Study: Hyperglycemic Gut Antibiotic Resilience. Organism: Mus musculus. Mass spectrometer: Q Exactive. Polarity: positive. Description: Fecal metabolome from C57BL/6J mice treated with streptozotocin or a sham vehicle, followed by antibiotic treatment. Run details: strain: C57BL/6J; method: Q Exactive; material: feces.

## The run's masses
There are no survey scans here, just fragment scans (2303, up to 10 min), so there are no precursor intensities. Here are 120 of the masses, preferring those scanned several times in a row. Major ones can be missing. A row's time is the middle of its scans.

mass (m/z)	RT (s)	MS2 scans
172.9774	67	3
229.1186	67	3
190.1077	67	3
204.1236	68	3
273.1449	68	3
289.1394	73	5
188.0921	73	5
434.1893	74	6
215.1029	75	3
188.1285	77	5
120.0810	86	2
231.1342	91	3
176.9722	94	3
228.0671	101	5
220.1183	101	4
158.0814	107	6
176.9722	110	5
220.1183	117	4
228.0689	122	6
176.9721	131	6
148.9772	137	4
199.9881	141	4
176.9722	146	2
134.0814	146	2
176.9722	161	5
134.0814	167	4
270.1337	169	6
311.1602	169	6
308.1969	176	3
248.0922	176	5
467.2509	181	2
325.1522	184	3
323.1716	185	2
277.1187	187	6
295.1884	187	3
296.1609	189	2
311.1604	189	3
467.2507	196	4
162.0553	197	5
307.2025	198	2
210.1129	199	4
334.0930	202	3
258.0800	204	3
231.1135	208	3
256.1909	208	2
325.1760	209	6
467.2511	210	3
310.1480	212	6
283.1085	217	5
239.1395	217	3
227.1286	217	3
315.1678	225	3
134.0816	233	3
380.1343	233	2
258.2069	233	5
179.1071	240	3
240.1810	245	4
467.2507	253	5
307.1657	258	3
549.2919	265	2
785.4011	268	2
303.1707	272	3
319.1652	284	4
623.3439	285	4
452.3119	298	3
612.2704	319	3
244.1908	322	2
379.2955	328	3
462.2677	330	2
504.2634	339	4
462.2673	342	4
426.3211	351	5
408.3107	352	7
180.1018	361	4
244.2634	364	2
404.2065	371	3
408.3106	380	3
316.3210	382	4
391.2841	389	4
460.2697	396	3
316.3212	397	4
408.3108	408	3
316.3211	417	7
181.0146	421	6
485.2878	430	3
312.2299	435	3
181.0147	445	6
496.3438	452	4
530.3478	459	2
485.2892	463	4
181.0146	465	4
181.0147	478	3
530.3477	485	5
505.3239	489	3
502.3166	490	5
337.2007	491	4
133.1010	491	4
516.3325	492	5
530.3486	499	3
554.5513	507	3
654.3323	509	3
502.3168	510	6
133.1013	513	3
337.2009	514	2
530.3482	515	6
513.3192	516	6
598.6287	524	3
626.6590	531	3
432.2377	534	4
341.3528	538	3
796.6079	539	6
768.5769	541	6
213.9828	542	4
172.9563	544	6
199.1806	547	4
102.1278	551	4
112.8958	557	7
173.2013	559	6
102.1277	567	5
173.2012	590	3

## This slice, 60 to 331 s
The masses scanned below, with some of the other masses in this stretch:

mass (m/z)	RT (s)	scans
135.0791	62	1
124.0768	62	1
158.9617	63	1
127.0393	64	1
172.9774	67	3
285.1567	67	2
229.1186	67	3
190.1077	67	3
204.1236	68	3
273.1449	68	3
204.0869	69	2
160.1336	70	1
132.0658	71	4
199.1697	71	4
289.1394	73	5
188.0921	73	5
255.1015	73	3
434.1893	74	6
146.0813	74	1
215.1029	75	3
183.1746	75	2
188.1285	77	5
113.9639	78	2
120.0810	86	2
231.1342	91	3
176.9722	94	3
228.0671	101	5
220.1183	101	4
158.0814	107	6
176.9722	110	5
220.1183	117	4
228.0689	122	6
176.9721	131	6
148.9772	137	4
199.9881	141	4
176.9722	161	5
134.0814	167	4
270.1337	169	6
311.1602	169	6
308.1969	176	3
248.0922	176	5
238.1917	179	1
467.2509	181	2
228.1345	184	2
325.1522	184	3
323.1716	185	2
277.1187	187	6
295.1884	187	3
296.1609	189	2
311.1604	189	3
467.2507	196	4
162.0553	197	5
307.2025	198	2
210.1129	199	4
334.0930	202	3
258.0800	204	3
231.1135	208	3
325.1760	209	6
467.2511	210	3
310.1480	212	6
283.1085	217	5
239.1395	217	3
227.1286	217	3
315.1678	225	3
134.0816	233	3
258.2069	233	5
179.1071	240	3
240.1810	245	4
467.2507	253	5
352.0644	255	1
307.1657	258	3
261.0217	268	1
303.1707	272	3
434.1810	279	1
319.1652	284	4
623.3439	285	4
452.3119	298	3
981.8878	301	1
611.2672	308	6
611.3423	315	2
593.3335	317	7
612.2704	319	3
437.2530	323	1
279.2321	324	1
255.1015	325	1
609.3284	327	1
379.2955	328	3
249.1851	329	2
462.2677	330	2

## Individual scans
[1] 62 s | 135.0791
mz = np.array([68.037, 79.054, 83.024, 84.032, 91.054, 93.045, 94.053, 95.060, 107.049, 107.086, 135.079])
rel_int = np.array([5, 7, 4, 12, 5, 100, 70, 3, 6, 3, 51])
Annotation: Small ions: 93.045 C5H5N2+, 79.054 C6H7+. No formula scored well. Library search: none.

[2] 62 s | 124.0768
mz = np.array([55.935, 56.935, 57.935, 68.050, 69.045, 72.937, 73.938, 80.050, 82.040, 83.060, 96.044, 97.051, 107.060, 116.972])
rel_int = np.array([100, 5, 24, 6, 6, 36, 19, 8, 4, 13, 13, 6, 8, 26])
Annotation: Mass differences fit C2H4 to 96.044. Small ions: 80.050 C5H6N+, 68.050 C4H6N+. No formula scored well. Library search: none.

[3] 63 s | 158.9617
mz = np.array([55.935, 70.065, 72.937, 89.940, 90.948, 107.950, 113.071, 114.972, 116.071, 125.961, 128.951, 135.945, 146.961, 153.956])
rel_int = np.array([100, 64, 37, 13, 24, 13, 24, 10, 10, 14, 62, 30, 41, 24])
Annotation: Reads as salt cluster ion. (p = 0.80)

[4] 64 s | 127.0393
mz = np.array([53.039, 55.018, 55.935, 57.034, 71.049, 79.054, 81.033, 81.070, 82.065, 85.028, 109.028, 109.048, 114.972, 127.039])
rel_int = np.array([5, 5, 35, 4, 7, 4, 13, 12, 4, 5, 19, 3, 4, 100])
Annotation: Composition C6H7O3+; not identified further.

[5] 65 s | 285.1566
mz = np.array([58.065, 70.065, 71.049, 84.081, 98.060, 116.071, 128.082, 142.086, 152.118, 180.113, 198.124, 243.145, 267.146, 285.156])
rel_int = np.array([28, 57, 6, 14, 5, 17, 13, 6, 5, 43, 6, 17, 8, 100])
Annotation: Likely formula C12H20N4O4 ([M+H]+, ion C12H21N4O4+). (p = 0.81). Likely class: Carboxylic acids and derivatives.
Assigned peaks: 58.065 C3H8N+; 70.065 C4H8N+; 71.049 C4H7O+; 84.081 C5H10N+; 98.060 C5H8NO+ loss of C7H13N3O3; 116.071 C5H10NO2+ loss of C7H11N3O2; 128.082 C5H10N3O+ loss of C7H11NO3; 142.086 C7H12NO2+ loss of C5H9N3O2; 152.118 C8H14N3+ loss of C4H7NO4; 180.113 C9H14N3O+ loss of C3H7NO3; 198.124 C9H16N3O2+ loss of C3H5NO2; 243.145 C10H19N4O3+ loss of C2H2O; 267.146 C12H19N4O3+ loss of H2O; 285.156 C12H21N4O4+ (precursor)
Ranked candidates for C12H20N4O4 [M+H]+: CC(=O)NC(CCCN=C1NC(=O)C(C)N1C)C(=O)O (in silico) 0.13; not listed 0.87

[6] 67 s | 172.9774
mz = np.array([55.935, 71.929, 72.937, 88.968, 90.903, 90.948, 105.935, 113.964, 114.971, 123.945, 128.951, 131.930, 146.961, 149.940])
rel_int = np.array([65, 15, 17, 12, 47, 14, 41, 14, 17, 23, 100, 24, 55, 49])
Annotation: Reads as inorganic or metal-containing ion. (p = 0.80)

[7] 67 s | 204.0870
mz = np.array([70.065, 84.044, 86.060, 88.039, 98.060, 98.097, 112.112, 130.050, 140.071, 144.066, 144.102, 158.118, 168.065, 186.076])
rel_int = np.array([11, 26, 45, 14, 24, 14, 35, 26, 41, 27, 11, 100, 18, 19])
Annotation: Likely formula C8H13NO5 ([M+H]+, ion C8H14NO5+). (p = 0.91).
Assigned peaks: 70.065 C4H8N+ loss of C4H6O5; 84.044 C4H6NO+ loss of C4H8O4; 86.060 C4H8NO+ loss of C4H6O4; 88.039 C3H6NO2+ loss of C5H8O3; 98.060 C5H8NO+ loss of C3H6O4; 98.097 C6H12N+ loss of C2H2O5; 130.050 C5H8NO3+ loss of C3H6O2; 140.071 C7H10NO2+ loss of CH2O2 + H2O; 144.066 C6H10NO3+ loss of C2H4O2; 168.065 C8H10NO3+ loss of 2 H2O; 186.076 C8H12NO4+ loss of H2O
Ranked candidates for C8H13NO5 [M+H]+: 2-(propanoylamino)pentanedioic acid, CCC(=O)NC(CCC(=O)O)C(=O)O 0.24; not listed 0.76

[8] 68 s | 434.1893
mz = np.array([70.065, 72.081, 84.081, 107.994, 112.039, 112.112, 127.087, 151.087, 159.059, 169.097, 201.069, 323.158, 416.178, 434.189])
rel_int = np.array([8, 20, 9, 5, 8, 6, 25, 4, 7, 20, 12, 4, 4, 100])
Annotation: Likely formula C17H31N5O4S2 ([M+H]+, ion C17H32N5O4S2+). (p = 0.85).
Assigned peaks: 70.065 C4H8N+; 72.081 C4H10N+; 84.081 C5H10N+; 107.994 C2H6NS2+; 112.039 C5H6NO2+; 112.112 C7H14N+; 127.087 C6H11N2O+; 151.087 C8H11N2O+; 159.059 C6H11N2OS+; 169.097 C8H13N2O2+; 323.158 C12H27N4O2S2+ loss of C5H5NO2; 416.178 C17H30N5O3S2+ loss of H2O; 434.189 C17H32N5O4S2+ (precursor)

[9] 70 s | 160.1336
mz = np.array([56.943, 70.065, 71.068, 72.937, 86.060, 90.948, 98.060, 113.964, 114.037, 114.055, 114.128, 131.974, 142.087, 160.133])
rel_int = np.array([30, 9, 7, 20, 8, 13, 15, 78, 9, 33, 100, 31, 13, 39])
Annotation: Composition C8H18NO2+; not identified further. Much of the strong signal is not assigned to this ion.

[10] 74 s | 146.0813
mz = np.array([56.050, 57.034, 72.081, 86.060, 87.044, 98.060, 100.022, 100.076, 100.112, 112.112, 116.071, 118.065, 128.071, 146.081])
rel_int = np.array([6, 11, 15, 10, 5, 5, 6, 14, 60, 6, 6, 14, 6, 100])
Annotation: Composition C6H12NO3+; not identified further.

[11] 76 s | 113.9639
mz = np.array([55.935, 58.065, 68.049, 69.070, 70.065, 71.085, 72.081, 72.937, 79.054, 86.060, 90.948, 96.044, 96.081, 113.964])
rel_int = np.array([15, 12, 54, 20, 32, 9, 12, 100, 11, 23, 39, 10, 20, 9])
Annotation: Reads as iron adduct ion (FeC2H4NO+). (p = 0.97)

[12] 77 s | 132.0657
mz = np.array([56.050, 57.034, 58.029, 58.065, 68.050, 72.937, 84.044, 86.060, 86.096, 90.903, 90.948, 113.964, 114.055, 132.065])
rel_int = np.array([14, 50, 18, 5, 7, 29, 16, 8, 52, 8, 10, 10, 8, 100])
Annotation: Likely formula C5H9NO3 ([M+H]+, ion C5H10NO3+). (p = 0.86).
Assigned peaks: 56.050 C3H6N+ loss of C2H4O3; 57.034 C3H5O+ loss of C2H5NO2; 58.029 C2H4NO+ loss of C3H6O2; 58.065 C3H8N+ loss of C2H2O3; 68.050 C4H6N+ loss of CH2O2 + H2O; 84.044 C4H6NO+ loss of CH4O2; 86.060 C4H8NO+ loss of CH2O2; 114.055 C5H8NO2+ loss of H2O; 132.065 C5H10NO3+ (precursor)

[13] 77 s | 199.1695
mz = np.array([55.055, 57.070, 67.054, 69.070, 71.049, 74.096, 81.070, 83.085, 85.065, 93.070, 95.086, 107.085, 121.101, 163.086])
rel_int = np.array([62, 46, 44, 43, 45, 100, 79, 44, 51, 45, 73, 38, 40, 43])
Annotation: Small ions: 95.086 C7H11+, 83.085 C6H11+, 81.070 C6H9+, 69.070 C5H9+, 67.054 C5H7+, 57.070 C4H9+, 55.055 C4H7+. No formula scored well. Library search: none.

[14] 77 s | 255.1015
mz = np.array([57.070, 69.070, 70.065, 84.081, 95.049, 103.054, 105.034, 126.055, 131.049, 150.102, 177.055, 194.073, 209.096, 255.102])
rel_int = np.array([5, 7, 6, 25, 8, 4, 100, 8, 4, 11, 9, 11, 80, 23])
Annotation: Mass differences fit CH2O2 to 209.096. Small ions: 150.102 C8H12N3+, 95.049 C6H7O+, 84.081 C5H10N+, 70.065 C4H8N+, 69.070 C5H9+. No formula scored well. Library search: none.

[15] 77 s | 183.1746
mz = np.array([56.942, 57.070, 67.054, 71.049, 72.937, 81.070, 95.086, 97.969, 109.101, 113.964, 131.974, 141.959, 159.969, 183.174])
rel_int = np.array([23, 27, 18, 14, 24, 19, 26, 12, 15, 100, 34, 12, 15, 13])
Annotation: Likely formula C12H22O ([M+H]+, ion C12H23O+). Much of the strong signal is not assigned to this ion.

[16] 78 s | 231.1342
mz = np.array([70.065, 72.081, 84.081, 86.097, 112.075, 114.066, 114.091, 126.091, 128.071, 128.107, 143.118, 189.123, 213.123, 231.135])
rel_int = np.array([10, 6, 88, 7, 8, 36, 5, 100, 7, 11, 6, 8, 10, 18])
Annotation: [M+H]+ of C10H18N2O4, probably N,N'-Diacetyl-lysine, CC(=O)NCCCCC(NC(C)=O)C(=O)O. (p = 0.76).
Assigned peaks: 70.065 C4H8N+ loss of C6H11NO4; 72.081 C4H10N+ loss of C6H9NO4; 84.081 C5H10N+ loss of C5H9NO4; 86.097 C5H12N+ loss of C5H7NO4; 112.075 C6H10NO+ loss of C4H9NO3; 114.091 C6H12NO+ loss of C4H7NO3; 126.091 C7H12NO+ loss of C3H7NO3; 128.071 C6H10NO2+ loss of C4H9NO2; 128.107 C7H14NO+ loss of C3H5NO3; 143.118 C7H15N2O+ loss of C3H4O3; 189.123 C8H17N2O3+ loss of C2H2O; 213.123 C10H17N2O3+ loss of H2O; 231.135 C10H19N2O4+ (precursor)
Ranked candidates for C10H18N2O4 [M+H]+: N,N'-Diacetyl-lysine, CC(=O)NCCCCC(NC(C)=O)C(=O)O 0.76; not listed 0.24

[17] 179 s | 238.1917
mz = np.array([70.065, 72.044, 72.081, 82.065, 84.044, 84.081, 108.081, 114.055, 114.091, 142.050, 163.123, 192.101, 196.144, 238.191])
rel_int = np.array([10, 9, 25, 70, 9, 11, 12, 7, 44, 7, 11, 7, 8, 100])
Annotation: Best ion formula, uncertain: C13H24N3O+. (p = 0.54).
Assigned peaks: 70.065 C4H8N+ loss of C9H16N2O; 72.044 C3H6NO+ loss of C10H18N2; 72.081 C4H10N+ loss of C9H14N2O; 82.065 C5H8N+ loss of C8H16N2O; 84.044 C4H6NO+ loss of C9H18N2; 84.081 C5H10N+ loss of C8H14N2O; 108.081 C7H10N+ loss of C6H14N2O; 114.091 C6H12NO+ loss of C7H12N2; 163.123 C10H15N2+ loss of C3H9NO; 196.144 C10H18N3O+ loss of C3H6; 238.191 C13H24N3O+ (precursor)
Ranked candidates for C13H23N3O [M+H]+: CC(=O)NCCCCNCCCn1cccc1 (in silico) 0.13; not listed 0.87

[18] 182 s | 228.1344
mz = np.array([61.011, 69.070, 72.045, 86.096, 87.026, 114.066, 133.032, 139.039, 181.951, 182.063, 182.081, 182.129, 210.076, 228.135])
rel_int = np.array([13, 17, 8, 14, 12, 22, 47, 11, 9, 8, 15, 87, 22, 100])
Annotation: Likely formula C10H17N3O3 ([M+H]+, ion C10H18N3O3+). (p = 0.72). Likely class: Carboxylic acids and derivatives. This scan alone may not settle the call.
Assigned peaks: 69.070 C5H9+ loss of C5H9N3O3; 72.045 C3H6NO+ loss of C7H12N2O2; 86.096 C5H12N+ loss of C5H6N2O3; 114.066 C4H8N3O+ loss of C6H10O2; 139.039 C7H7O3+ loss of C3H11N3; 182.081 C9H12NO3+ loss of CH6N2; 182.129 C9H16N3O+ loss of CH2O2; 228.135 C10H18N3O3+ (precursor)

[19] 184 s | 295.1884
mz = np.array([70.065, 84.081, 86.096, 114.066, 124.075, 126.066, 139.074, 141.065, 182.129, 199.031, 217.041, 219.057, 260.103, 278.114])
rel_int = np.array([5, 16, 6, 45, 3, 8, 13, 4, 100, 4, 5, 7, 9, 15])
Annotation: Small ions: 86.096 C5H12N+, 84.081 C5H10N+, 70.065 C4H8N+. No formula scored well. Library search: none.

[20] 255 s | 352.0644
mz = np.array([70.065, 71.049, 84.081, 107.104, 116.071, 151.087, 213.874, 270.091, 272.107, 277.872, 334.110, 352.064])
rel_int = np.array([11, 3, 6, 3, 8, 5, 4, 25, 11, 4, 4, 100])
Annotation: Best ion formula, uncertain: C19H14NO4S+.

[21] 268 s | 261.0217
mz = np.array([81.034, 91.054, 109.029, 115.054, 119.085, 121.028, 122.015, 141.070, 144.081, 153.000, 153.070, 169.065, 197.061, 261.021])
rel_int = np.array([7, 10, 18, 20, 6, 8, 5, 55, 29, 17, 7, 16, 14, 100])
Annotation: Likely formula C13H8O4S ([M+H]+, ion C13H9O4S+). (p = 0.79).
Assigned peaks: 81.034 C5H5O+ loss of C8H4O3S; 109.029 C6H5O2+ loss of C7H4O2S; 115.054 C9H7+ loss of C4H2O4S; 121.028 C7H5O2+ loss of C6H4O2S; 141.070 C11H9+ loss of C2O4S; 153.000 C7H5O2S+ loss of C6H4O2; 153.070 C12H9+ loss of CO4S; 169.065 C12H9O+ loss of CO3S; 197.061 C13H9O2+ loss of O2S; 261.021 C13H9O4S+ (precursor)
Ranked candidates for C13H8O4S [M+H]+: O=C1Oc2ccccc2S(=O)(=O)c2ccccc21 (in silico) 0.07; 3-hydroxy-10,10-dioxothioxanthen-9-one, O=C1c2ccccc2S(=O)(=O)c2cc(O)ccc21 0.06; O=C1c2ccccc2OS(=O)(=O)c2ccccc21 (in silico) 0.05; 10,10-dioxophenoxathiine-3-carbaldehyde, O=Cc1ccc2c(c1)Oc1ccccc1S2(=O)=O 0.03; not listed 0.79

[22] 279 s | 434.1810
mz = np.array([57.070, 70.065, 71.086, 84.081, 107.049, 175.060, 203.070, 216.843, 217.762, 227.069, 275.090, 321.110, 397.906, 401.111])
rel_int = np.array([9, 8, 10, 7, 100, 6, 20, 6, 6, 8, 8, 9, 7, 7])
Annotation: Likely formula C22H24O8 ([M+NH4]+, ion C22H28NO8+). This scan alone may not settle the call. (p = 0.89).
Assigned peaks: 57.070 C4H9+; 71.086 C5H11+; 107.049 C7H7O+; 175.060 C7H11O5+; 203.070 C12H11O3+; 227.069 C14H11O3+; 275.090 C15H15O5+ loss of C7H13NO3

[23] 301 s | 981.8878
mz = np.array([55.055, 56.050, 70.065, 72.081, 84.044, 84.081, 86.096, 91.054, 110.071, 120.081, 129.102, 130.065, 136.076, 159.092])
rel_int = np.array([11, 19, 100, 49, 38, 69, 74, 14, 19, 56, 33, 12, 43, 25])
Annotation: Small ions: 159.092 C10H11N2+, 130.065 C9H8N+, 120.081 C8H10N+, 91.054 C7H7+, 86.096 C5H12N+, 84.081 C5H10N+, 84.044 C4H6NO+, 72.081 C4H10N+, 70.065 C4H8N+, 56.050 C3H6N+, 55.055 C4H7+. No formula scored well. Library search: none.

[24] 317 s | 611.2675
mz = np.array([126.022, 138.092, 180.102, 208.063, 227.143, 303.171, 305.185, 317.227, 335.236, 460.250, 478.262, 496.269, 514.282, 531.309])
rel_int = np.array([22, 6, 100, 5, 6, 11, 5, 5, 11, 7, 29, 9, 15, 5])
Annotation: Likely formula C26H43NO10S2 ([M+NH4]+, ion C26H47N2O10S2+). (p = 0.77).
Assigned peaks: 126.022 C2H8NO3S+; 138.092 C8H12NO+; 180.102 C10H14NO2+; 208.063 C7H14NO4S+; 227.143 C16H19O+; 303.171 C17H23N2O3+; 305.185 C17H25N2O3+; 478.262 C22H40NO10+ loss of C4H7NS2; 514.282 C26H44NO7S+ loss of H3NO3S; 531.309 C26H47N2O7S+ loss of SO3
Ranked candidates for C26H43NO10S2 [M+NH4]+: CC(CCC(=O)NCCS(=O)(=O)O)C1CCC2C3C(=O)CC4CC(OS(=O)(=O)O)CCC4(C)C3CC(O)C12C (in silico) 0.06; CC(CCC(=O)NCCS(=O)(=O)O)C1CCC2C3C(OS(=O)(=O)O)CC4CC(=O)CCC4(C)C3CC(O)C12C (in silico) 0.04; not listed 0.90

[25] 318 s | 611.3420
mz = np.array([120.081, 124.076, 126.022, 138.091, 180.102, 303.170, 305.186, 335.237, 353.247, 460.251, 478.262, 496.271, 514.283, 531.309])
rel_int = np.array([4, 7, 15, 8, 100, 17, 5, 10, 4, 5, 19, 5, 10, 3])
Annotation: Small ions: 138.091 C8H12NO+, 124.076 C7H10NO+. No formula scored well. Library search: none.

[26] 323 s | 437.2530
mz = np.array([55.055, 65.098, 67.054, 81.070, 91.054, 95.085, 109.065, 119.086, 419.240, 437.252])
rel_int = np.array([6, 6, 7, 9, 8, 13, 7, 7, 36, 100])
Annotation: Best ion formula, uncertain: C24H37O7+. This scan alone may not settle the call. (p = 0.78).
Assigned peaks: 55.055 C4H7+; 67.054 C5H7+; 81.070 C6H9+; 91.054 C7H7+; 95.085 C7H11+; 109.065 C7H9O+; 119.086 C9H11+; 419.240 C24H35O6+ loss of H2O; 437.252 C24H37O7+ (precursor)

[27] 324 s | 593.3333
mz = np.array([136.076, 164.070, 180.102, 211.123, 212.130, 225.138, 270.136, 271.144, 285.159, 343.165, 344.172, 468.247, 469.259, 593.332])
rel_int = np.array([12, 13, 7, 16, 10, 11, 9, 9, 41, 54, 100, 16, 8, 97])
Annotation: Likely formula C33H44N4O6 ([M+H]+, ion C33H45N4O6+). (p = 0.74).
Assigned peaks: 136.076 C8H10NO+; 164.070 C9H10NO2+; 180.102 C10H14NO2+; 211.123 C14H15N2+; 225.138 C15H17N2+; 271.144 C16H19N2O2+; 285.159 C17H21N2O2+; 343.165 C19H23N2O4+; 344.172 C19H24N2O4+•; 468.247 C26H34N3O5+ loss of C7H11NO; 469.259 C28H37O6+ loss of C5H8N4; 593.332 C33H45N4O6+ (precursor)
Ranked candidates for C33H44N4O6 [M+H]+: CCC1=C(C)C(CC2=NC(=Cc3[nH]c(CC4NC(=O)C(C)C4CC)c(C)c3CCC(=O)O)C(CCC(=O)O)=C2C)NC1=O (in silico) 0.17; not listed 0.83

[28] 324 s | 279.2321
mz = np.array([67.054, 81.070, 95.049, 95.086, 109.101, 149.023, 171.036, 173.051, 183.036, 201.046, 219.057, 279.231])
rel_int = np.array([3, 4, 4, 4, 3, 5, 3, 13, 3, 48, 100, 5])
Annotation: Composition C18H31O2+; not identified further. This scan alone may not settle the call.

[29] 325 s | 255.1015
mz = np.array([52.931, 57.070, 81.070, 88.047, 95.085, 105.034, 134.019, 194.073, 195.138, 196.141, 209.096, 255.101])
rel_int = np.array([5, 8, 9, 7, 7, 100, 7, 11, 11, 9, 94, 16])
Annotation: [M+H]+ of C16H14O3, probably Ketoprofen, CC(C(=O)O)c1cccc(C(=O)c2ccccc2)c1. (p = 0.82).
Assigned peaks: 57.070 C4H9+ loss of C12H6O3; 81.070 C6H9+ loss of C10H6O3; 105.034 C7H5O+ benzoyl; 194.073 C14H10O+•; 209.096 C15H13O+ loss of CH2O2; 255.101 C16H15O3+ (precursor)
Ranked candidates for C16H14O3 [M+H]+: Ketoprofen, CC(C(=O)O)c1cccc(C(=O)c2ccccc2)c1 0.82; not listed 0.18

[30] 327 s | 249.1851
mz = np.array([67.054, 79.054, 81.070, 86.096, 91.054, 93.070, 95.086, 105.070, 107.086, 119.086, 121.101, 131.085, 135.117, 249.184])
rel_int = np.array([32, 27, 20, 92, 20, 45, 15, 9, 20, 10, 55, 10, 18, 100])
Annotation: Small ions: 135.117 C10H15+, 131.085 C10H11+, 121.101 C9H13+, 119.086 C9H11+, 107.086 C8H11+, 105.070 C8H9+, 95.086 C7H11+, 93.070 C7H9+, 91.054 C7H7+, 86.096 C5H12N+, 81.070 C6H9+, 79.054 C6H7+, 67.054 C5H7+. No formula scored well. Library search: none.

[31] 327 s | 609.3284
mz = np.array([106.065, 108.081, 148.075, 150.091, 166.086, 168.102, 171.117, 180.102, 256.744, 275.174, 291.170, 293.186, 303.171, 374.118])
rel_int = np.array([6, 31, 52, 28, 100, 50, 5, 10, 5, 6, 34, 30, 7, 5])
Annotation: Likely formula C33H44N4O7 ([M+H]+, ion C33H45N4O7+). (p = 0.87).
Assigned peaks: 106.065 C7H8N+; 108.081 C7H10N+; 148.075 C9H10NO+; 150.091 C9H12NO+; 166.086 C9H12NO2+; 168.102 C9H14NO2+; 171.117 C13H15+; 180.102 C10H14NO2+; 275.174 C16H23N2O2+; 291.170 C16H23N2O3+; 293.186 C16H25N2O3+; 303.171 C17H23N2O3+
Ranked candidates for C33H44N4O7 [M+H]+: CCC1=C(C)C(Cc2[nH]c(Cc3[nH]c(CC4NC(=O)C(C)=C4CCO)c(C)c3CCC(=O)O)c(CCC(=O)O)c2C)NC1=O 0.10; not listed 0.90

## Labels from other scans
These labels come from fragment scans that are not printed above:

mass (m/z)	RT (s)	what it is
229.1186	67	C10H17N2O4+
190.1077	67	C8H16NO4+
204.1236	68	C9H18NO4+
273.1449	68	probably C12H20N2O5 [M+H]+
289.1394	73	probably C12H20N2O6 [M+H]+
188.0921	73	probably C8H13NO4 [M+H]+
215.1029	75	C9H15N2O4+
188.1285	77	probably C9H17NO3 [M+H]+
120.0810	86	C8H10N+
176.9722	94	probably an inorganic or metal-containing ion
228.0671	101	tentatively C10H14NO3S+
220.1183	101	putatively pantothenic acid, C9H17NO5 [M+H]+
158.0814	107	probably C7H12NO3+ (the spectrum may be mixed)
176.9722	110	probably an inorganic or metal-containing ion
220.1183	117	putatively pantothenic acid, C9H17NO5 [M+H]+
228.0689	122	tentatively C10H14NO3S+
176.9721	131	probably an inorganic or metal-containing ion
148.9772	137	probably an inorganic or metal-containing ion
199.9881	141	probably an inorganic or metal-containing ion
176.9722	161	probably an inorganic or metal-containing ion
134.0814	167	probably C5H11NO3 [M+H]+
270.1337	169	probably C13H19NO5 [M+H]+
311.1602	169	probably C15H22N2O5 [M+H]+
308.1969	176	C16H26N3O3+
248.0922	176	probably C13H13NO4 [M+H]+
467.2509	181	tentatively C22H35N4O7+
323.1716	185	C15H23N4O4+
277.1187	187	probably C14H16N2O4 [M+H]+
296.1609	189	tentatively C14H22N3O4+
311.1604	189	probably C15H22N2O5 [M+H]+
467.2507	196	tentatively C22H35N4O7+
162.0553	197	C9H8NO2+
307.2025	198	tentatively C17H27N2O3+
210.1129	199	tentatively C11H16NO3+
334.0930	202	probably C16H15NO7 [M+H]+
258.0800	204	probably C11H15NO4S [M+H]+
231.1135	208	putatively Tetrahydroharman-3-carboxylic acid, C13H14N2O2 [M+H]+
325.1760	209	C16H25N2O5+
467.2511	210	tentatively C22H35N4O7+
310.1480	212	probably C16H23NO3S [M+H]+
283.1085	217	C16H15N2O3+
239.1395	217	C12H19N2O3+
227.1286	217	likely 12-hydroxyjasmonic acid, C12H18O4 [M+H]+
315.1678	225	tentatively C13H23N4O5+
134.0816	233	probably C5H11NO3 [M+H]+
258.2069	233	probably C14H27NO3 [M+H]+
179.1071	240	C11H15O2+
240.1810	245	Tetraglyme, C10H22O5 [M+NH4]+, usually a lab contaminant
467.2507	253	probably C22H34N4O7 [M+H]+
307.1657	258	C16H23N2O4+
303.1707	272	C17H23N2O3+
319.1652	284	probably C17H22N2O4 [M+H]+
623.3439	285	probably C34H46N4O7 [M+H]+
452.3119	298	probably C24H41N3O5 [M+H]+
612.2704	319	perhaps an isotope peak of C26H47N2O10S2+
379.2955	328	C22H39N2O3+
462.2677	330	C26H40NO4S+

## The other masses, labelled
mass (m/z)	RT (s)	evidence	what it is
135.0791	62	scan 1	unknown
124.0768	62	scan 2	unknown
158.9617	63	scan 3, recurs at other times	probably a salt cluster ion (perhaps background, or a peak's tail)
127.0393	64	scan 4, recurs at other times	probably C6H7O3+ (perhaps background, or a peak's tail)
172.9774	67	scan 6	probably an inorganic or metal-containing ion
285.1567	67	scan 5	probably C12H20N4O4 [M+H]+
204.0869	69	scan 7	probably C8H13NO5 [M+H]+
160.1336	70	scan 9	probably C8H18NO2+ (the spectrum may be mixed)
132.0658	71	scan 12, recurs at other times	probably C5H9NO3 [M+H]+ (perhaps background, or a peak's tail)
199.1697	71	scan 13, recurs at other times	unknown (perhaps background, or a peak's tail)
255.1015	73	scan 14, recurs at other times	unknown (perhaps background, or a peak's tail)
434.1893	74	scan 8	probably C17H31N5O4S2 [M+H]+
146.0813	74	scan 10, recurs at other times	probably C6H12NO3+ (perhaps background, or a peak's tail)
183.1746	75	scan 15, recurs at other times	probably C12H22O [M+H]+ (the spectrum may be mixed) (perhaps background, or a peak's tail)
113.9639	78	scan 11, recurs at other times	probably an iron adduct ion (perhaps background, or a peak's tail)
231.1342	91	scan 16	likely N,N'-Diacetyl-lysine, C10H18N2O4 [M+H]+
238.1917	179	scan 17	tentatively C13H24N3O+
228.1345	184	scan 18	probably C10H17N3O3 [M+H]+
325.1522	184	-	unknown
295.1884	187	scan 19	unknown
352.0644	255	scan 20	tentatively C19H14NO4S+
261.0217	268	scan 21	probably C13H8O4S [M+H]+
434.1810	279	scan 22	probably C22H24O8 [M+NH4]+
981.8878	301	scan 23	unknown
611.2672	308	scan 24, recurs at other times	probably C26H43NO10S2 [M+NH4]+ (perhaps background, or a peak's tail)
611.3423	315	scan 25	unknown
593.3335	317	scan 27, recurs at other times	probably C33H44N4O6 [M+H]+ (perhaps background, or a peak's tail)
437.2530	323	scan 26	tentatively C24H37O7+
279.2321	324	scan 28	probably C18H31O2+
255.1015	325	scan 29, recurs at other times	likely Ketoprofen, C16H14O3 [M+H]+ (perhaps background, or a peak's tail)
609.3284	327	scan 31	probably C33H44N4O7 [M+H]+
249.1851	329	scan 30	unknown